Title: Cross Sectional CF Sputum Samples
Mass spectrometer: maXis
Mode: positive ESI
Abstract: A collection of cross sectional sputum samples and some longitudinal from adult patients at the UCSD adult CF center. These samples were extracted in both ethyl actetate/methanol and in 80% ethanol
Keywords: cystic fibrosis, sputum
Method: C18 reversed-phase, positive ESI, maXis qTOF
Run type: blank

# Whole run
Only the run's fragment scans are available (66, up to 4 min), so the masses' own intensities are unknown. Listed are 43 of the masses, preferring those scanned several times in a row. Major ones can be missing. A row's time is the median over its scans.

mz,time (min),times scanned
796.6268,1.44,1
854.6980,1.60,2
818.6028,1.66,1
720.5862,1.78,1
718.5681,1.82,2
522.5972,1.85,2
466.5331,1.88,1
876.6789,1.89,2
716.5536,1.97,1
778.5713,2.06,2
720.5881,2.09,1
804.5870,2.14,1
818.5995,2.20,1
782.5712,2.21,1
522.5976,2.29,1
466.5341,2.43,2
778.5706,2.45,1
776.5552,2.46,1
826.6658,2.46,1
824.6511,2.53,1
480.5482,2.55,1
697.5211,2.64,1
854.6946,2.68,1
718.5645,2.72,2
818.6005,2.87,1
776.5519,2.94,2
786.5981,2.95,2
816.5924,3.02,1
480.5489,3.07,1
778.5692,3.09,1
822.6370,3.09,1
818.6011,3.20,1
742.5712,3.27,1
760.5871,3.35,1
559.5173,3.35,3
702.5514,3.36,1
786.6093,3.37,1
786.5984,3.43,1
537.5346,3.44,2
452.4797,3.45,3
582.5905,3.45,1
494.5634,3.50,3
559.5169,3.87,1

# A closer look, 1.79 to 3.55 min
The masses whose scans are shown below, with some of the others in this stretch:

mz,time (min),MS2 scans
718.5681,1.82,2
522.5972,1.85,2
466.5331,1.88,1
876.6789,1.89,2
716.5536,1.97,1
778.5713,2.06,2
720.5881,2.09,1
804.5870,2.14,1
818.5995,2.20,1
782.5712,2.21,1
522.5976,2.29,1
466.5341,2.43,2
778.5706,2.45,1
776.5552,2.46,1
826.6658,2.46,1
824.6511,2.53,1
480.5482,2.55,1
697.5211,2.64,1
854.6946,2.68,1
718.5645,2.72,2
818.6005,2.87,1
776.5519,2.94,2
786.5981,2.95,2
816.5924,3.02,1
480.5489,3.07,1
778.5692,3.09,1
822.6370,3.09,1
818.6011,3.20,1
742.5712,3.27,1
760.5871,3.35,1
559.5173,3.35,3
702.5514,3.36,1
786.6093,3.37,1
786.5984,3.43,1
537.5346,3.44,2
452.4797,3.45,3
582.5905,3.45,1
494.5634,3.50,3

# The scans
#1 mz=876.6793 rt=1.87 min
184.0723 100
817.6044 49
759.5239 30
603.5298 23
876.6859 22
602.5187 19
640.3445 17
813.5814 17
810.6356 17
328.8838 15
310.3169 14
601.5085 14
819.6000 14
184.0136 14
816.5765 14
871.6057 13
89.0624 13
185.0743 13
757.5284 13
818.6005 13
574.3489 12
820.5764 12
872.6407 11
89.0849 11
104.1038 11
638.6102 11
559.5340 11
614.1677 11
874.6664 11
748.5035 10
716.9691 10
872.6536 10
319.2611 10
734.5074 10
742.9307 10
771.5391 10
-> Best ion formula, uncertain: C50H96NNaO7P+. Another ion of the same compound would help confirm this.

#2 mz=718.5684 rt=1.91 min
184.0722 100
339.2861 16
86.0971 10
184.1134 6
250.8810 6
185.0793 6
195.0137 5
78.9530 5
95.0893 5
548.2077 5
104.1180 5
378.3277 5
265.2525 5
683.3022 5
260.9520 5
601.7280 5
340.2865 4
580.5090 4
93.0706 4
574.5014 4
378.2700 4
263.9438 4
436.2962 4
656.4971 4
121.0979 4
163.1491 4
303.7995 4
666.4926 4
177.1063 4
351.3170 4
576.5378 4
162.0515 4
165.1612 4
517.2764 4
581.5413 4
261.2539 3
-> A weak lead: PC O-32:1, C40H80NO7P, [M+H]+. This scan alone may not settle the call.
Assigned peaks:
- 86.0971: C5H12N+
- 93.0706: C7H9+
- 184.0722: C5H15NO4P+
- 265.2525: C18H33O+
- 656.4971: C37H71NO6P+

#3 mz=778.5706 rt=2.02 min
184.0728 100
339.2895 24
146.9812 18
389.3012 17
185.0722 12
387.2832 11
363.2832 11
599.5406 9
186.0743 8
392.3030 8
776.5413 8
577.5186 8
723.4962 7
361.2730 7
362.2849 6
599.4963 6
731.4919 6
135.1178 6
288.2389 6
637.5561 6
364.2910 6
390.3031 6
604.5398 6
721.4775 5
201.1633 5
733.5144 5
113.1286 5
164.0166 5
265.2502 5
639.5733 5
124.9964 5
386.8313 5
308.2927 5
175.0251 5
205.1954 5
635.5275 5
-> Best ion formula, uncertain: C45H81NO7P+.
Assigned peaks:
- 135.1178: C10H15+
- 184.0728: C5H15NO4P+
- 201.1633: C15H21+
- 205.1954: C15H25+
- 308.2927: C20H38NO+
- 339.2895: C21H39O3+
- 361.2730: C23H37O3+
- 362.2849: C26H36N+
- 577.5186: C37H69O4+
- 599.5406: C40H71O3+ (C5H10NO4P lost)
- 604.5398: C35H75NO4P+ (C10H6O3 lost)
- 637.5561: C43H73O3+ (C2H8NO4P lost)
- 639.5733: C43H75O3+ (C2H6NO4P lost)
- 733.5144: C43H74O7P+ (C2H7N lost)

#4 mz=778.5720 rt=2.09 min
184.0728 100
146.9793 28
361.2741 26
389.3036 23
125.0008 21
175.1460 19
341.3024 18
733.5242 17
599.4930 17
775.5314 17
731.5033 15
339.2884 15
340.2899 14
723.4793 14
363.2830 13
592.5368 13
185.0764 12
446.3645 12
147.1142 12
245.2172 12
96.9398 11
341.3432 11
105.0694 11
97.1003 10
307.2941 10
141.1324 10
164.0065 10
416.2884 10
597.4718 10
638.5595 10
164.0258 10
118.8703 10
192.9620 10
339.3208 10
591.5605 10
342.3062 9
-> Best ion formula, uncertain: C45H81NO7P+.
Assigned peaks:
- 97.1003: C7H13+
- 105.0694: C8H9+
- 125.0008: C2H6O4P+
- 184.0728: C5H15NO4P+
- 339.2884: C21H39O3+
- 341.3432: C22H45O2+
- 361.2741: C23H37O3+
- 389.3036: C25H41O3+
- 446.3645: C28H48NO3+
- 638.5595: C39H77NO3P+ (C6H4O4 lost)

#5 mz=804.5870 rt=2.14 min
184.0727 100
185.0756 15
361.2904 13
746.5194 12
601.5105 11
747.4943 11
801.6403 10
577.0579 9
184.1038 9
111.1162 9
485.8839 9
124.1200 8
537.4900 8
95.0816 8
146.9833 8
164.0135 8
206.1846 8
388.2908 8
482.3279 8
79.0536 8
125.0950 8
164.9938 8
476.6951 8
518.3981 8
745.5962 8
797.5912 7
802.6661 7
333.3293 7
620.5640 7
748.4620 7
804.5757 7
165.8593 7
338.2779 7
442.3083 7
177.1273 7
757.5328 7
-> Losses from the precursor: C8H13NO5 to 601.5105. Small ions: 111.1162 C8H15+, 79.0536 C6H7+.

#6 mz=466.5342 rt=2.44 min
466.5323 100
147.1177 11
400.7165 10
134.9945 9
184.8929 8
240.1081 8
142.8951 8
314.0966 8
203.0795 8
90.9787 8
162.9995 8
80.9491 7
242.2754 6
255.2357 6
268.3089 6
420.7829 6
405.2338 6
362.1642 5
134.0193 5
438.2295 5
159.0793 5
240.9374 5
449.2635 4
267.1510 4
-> Best ion formula, uncertain: C32H68N+.

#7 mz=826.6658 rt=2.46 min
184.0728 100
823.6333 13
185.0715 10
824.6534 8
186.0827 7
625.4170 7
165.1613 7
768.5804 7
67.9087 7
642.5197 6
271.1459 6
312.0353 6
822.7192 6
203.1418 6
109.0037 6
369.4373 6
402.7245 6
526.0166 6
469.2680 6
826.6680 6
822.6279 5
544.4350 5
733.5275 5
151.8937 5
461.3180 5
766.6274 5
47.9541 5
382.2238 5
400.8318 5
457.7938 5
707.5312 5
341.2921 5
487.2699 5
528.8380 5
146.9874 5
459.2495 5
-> Lipid: PC O-40:3 (C48H92NO7P, [M+H]+). Sum composition; the individual chains are not resolved.
Assigned peaks:
- 184.0728: C5H15NO4P+
- 203.1418: C14H19O+
- 271.1459: C14H24O3P+
- 459.2495: C23H40O7P+
- 642.5197: C37H73NO5P+ (C11H20O2 lost)
- 826.6680: precursor

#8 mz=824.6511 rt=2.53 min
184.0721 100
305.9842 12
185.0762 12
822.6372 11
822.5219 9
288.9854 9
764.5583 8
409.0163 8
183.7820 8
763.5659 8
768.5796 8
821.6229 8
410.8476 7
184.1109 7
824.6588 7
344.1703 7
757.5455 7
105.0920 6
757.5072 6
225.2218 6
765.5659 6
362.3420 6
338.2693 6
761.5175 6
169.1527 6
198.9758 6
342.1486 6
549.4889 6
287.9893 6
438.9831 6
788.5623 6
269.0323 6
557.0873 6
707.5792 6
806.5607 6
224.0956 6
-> [M+H]+ of PC O-40:4, C48H90NO7P (rule-based lipid annotation).
Assigned peaks:
- 105.0920: C5H13O2+
- 184.0721: C5H15NO4P+
- 225.2218: C15H29O+
- 338.2693: C20H36NO3+
- 362.3420: C24H44NO+
- 549.4889: C35H65O4+
- 824.6588: precursor

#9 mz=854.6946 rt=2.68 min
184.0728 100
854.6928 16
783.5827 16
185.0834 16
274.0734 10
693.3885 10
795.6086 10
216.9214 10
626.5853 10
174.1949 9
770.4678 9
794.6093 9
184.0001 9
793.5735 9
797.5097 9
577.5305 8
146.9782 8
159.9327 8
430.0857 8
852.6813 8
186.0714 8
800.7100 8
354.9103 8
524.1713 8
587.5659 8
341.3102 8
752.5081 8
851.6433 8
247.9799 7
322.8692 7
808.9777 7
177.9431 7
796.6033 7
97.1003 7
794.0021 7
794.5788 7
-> Best ion formula, uncertain: C50H97NO7P+. This scan alone may not settle the call.
Assigned peaks:
- 97.1003: C7H13+
- 184.0001: C3H7NO6P+
- 184.0728: C5H15NO4P+
- 185.0834: C12H11NO+•
- 274.0734: C15H15O3P+•
- 577.5305: C34H74O4P+
- 626.5853: C42H76NO2+
- 854.6928: precursor

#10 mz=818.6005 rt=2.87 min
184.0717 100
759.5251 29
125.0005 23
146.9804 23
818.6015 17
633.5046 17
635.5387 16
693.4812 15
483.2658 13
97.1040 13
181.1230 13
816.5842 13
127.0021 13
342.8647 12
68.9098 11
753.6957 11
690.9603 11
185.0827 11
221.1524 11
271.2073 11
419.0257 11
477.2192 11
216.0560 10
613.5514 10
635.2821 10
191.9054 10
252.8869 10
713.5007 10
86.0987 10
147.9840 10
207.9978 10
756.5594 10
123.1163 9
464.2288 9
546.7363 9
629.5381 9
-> Best ion formula, uncertain: C43H85N3O9P+.
Assigned peaks:
- 123.1163: C9H15+
- 125.0005: C2H6O4P+
- 127.0021: C5H3O4+
- 146.9804: C3HNO6+•
- 181.1230: C11H17O2+
- 184.0717: C7H10N3O3+
- 271.2073: C19H27O+
- 756.5594: C41H79N3O7P+ (C2H6O2 lost)
- 759.5251: C40H76N2O9P+ (C3H9N lost)
- 818.6015: precursor
Structure candidates for C43H81N2O9P [M+NH4]+, most likely first:
- SM(d18:1/PGF2alpha), CCCCCCCCCCCCCC=CC(O)C(COP(=O)([O-])OCC[N+](C)(C)C)NC(=O)CCCC=CCC1C(O)CC(O)C1C=CC(O)CCCCC (0.19)
- CCCCCCCCCCCCCC=CC(O)C(COP(=O)([O-])OCC[N+](C)(C)C)NC(=O)CCCCCCC1C(=O)CC(O)C1C=CC(O)CCCCC (0.03)
- something else (0.78)

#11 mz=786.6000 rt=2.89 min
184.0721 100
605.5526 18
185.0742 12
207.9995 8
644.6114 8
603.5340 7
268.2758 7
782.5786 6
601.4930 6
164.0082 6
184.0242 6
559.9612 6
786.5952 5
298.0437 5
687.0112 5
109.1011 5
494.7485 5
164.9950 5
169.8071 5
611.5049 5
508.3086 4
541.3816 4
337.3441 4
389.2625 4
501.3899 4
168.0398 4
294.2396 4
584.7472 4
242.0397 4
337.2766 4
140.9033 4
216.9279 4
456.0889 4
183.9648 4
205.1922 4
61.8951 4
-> Level 3: PC 36:2 | C44H84NO8P | [M+H]+.
Assigned peaks:
- 109.1011: C8H13+
- 164.9950: C4H6O5P+
- 184.0242: C7H6NO5+
- 184.0721: C5H15NO4P+
- 207.9995: C5H7NO6P+
- 337.3441: C23H45O+
- 601.4930: C35H70O5P+ (C9H15NO3 lost)
- 603.5340: C39H71O4+ (C5H14NO4P lost)
- 786.5952: precursor

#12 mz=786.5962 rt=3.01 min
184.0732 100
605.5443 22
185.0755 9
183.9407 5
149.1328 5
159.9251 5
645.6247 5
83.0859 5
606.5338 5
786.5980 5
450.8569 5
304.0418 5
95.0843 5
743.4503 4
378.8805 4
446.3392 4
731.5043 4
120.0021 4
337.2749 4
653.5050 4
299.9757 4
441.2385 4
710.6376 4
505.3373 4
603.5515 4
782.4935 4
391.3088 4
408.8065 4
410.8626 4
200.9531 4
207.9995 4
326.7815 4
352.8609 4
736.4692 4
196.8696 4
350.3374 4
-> Fragments are those of a phosphatidylcholine. Mass fits PC 36:2, C44H84NO8P, as [M+H]+.
Assigned peaks:
- 83.0859: C6H11+
- 149.1328: C11H17+
- 184.0732: C5H15NO4P+
- 337.2749: C21H37O3+
- 446.3392: C24H49NO4P+
- 653.5050: C42H70O3P+
- 786.5980: precursor

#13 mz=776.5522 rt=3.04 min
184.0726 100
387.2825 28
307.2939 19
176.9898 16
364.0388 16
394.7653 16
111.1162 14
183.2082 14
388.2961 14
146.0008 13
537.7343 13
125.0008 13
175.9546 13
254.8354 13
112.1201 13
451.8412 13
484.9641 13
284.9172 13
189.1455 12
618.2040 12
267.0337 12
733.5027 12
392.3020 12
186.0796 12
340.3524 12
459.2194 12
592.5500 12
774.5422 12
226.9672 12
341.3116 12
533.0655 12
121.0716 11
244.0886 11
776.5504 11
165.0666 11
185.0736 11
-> Small ions: 111.1162 C8H15+.

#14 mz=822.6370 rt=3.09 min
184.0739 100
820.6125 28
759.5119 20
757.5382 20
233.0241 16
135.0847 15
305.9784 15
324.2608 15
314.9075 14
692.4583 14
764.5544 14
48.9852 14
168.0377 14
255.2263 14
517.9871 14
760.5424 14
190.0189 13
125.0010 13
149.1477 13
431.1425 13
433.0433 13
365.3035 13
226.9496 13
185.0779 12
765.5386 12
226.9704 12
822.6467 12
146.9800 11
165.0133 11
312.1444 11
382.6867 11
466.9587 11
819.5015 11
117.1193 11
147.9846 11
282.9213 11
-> Probably PC O-40:5, C48H88NO7P, as [M+H]+.

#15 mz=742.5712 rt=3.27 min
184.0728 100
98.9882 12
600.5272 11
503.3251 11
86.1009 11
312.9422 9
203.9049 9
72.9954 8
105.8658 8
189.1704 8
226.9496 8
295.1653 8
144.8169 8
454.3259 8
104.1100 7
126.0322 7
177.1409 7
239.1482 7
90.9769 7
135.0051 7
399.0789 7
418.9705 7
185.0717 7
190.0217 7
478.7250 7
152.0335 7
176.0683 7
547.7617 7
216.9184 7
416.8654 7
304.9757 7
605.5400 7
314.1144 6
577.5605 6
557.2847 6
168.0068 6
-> Level 3: PC O-34:3 | C42H80NO7P | [M+H]+.
Assigned peaks:
- 126.0322: C2H9NO3P+
- 152.0335: C7H6NO3+
- 184.0728: C5H15NO4P+
- 295.1653: C13H28O5P+
- 314.1144: C14H21NO5P+
- 454.3259: C22H49NO6P+

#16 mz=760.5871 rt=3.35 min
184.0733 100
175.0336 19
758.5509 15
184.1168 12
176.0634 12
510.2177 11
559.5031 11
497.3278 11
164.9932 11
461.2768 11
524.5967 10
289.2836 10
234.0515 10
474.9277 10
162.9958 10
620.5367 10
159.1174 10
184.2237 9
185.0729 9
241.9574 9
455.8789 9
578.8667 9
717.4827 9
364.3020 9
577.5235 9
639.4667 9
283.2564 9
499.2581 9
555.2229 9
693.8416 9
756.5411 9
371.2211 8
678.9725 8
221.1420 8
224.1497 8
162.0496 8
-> Probably PC 34:1, C42H82NO8P, as [M+H]+.

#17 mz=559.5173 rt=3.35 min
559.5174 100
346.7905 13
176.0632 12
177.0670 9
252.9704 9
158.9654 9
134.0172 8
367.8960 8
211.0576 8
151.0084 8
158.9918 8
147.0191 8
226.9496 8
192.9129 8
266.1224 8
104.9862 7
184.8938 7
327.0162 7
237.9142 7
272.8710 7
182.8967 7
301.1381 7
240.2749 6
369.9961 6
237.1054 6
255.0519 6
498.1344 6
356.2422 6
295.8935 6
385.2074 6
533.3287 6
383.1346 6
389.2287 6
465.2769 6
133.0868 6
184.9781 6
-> Best ion formula, uncertain: C34H68N2NaO2+. Another ion of the same compound would help confirm this.

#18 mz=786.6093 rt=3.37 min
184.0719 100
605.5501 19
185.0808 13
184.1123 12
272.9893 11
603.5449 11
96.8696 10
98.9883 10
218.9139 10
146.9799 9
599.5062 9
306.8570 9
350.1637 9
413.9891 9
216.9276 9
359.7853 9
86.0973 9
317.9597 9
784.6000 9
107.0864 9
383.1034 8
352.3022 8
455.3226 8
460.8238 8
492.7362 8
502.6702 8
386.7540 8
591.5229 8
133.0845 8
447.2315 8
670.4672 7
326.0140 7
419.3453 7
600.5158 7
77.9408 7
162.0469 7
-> Small ions: 107.0864 C8H11+, 86.0973 C5H12N+.

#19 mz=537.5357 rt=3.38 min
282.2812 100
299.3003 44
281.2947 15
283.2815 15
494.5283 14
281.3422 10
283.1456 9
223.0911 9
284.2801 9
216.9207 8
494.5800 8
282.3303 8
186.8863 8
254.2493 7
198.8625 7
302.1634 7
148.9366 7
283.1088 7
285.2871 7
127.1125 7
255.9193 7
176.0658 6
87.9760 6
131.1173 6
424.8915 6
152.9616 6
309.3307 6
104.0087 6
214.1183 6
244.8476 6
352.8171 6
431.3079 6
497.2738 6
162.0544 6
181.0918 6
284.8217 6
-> Best ion formula, uncertain: C34H69N2O2+. This scan alone may not settle the call.

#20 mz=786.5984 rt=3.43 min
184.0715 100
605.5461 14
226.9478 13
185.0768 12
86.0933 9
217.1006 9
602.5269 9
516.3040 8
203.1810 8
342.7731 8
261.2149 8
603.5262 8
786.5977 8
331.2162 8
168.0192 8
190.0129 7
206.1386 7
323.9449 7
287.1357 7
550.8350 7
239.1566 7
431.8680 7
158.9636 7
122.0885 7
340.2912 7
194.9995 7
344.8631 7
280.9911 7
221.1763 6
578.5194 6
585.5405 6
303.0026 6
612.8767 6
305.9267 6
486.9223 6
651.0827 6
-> phosphatidylcholine; PC 36:2; C44H84NO8P; [M+H]+.
Assigned peaks:
- 206.1386: C9H20NO4+
- 217.1006: C17H13+
- 786.5977: precursor

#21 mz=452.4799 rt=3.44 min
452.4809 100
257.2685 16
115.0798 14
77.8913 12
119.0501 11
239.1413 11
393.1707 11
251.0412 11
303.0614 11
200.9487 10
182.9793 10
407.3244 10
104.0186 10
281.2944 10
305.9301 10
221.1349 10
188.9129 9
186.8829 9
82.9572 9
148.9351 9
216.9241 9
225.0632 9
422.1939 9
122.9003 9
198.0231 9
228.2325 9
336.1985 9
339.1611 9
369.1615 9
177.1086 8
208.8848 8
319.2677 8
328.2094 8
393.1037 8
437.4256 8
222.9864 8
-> Best ion formula, uncertain: C30H62NO+. This scan alone may not settle the call.

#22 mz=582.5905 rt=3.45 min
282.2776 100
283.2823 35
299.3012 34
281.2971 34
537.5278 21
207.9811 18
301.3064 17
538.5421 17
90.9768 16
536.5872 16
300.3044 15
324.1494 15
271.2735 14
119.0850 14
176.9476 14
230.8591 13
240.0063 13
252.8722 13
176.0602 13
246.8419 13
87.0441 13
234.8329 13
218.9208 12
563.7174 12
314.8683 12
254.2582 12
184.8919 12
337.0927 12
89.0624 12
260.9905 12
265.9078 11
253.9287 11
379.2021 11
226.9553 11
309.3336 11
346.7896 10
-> Losses from the precursor: CH2O2 to 536.5872. Small ions: 119.0850 C9H11+, 87.0441 C4H7O2+.

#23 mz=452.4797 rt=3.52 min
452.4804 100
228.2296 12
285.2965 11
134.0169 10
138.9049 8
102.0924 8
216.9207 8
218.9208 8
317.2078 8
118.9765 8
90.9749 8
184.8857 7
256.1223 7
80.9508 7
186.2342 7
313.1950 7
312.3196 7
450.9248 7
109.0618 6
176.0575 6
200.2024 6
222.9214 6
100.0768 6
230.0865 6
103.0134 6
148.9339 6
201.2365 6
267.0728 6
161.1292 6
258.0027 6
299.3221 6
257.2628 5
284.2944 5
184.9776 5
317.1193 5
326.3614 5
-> Best ion formula, uncertain: C30H62NO+. This scan alone may not settle the call.

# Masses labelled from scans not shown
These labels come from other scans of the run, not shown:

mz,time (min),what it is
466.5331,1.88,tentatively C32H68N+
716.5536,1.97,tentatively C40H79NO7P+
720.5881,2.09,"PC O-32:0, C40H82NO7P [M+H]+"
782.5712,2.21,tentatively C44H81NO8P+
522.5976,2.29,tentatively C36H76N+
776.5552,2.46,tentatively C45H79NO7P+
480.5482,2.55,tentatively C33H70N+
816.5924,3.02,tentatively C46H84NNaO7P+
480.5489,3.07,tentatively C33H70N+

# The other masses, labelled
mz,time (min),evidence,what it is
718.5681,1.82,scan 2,"tentatively PC O-32:1, C40H80NO7P [M+H]+"
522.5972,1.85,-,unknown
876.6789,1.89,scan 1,tentatively C50H96NNaO7P+
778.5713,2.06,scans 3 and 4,tentatively C45H81NO7P+
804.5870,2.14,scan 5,unknown
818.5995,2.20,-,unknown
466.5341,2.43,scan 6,tentatively C32H68N+
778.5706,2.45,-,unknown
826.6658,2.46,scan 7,"PC O-40:3, C48H92NO7P [M+H]+"
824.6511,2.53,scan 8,"PC O-40:4, C48H90NO7P [M+H]+"
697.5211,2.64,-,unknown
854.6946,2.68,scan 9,tentatively C50H97NO7P+
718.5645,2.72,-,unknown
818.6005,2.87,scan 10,tentatively C43H85N3O9P+
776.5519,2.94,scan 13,unknown
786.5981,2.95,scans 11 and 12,"PC 36:2, C44H84NO8P [M+H]+"
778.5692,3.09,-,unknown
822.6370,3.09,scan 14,"likely PC O-40:5, C48H88NO7P [M+H]+"
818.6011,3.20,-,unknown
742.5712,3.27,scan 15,"PC O-34:3, C42H80NO7P [M+H]+"
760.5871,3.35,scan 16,"likely PC 34:1, C42H82NO8P [M+H]+"
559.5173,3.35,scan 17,tentatively C34H68N2NaO2+
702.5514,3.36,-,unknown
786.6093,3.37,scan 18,unknown
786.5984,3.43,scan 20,"PC 36:2, C44H84NO8P [M+H]+"
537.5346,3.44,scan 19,tentatively C34H69N2O2+
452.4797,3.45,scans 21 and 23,tentatively C30H62NO+
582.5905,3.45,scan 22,unknown
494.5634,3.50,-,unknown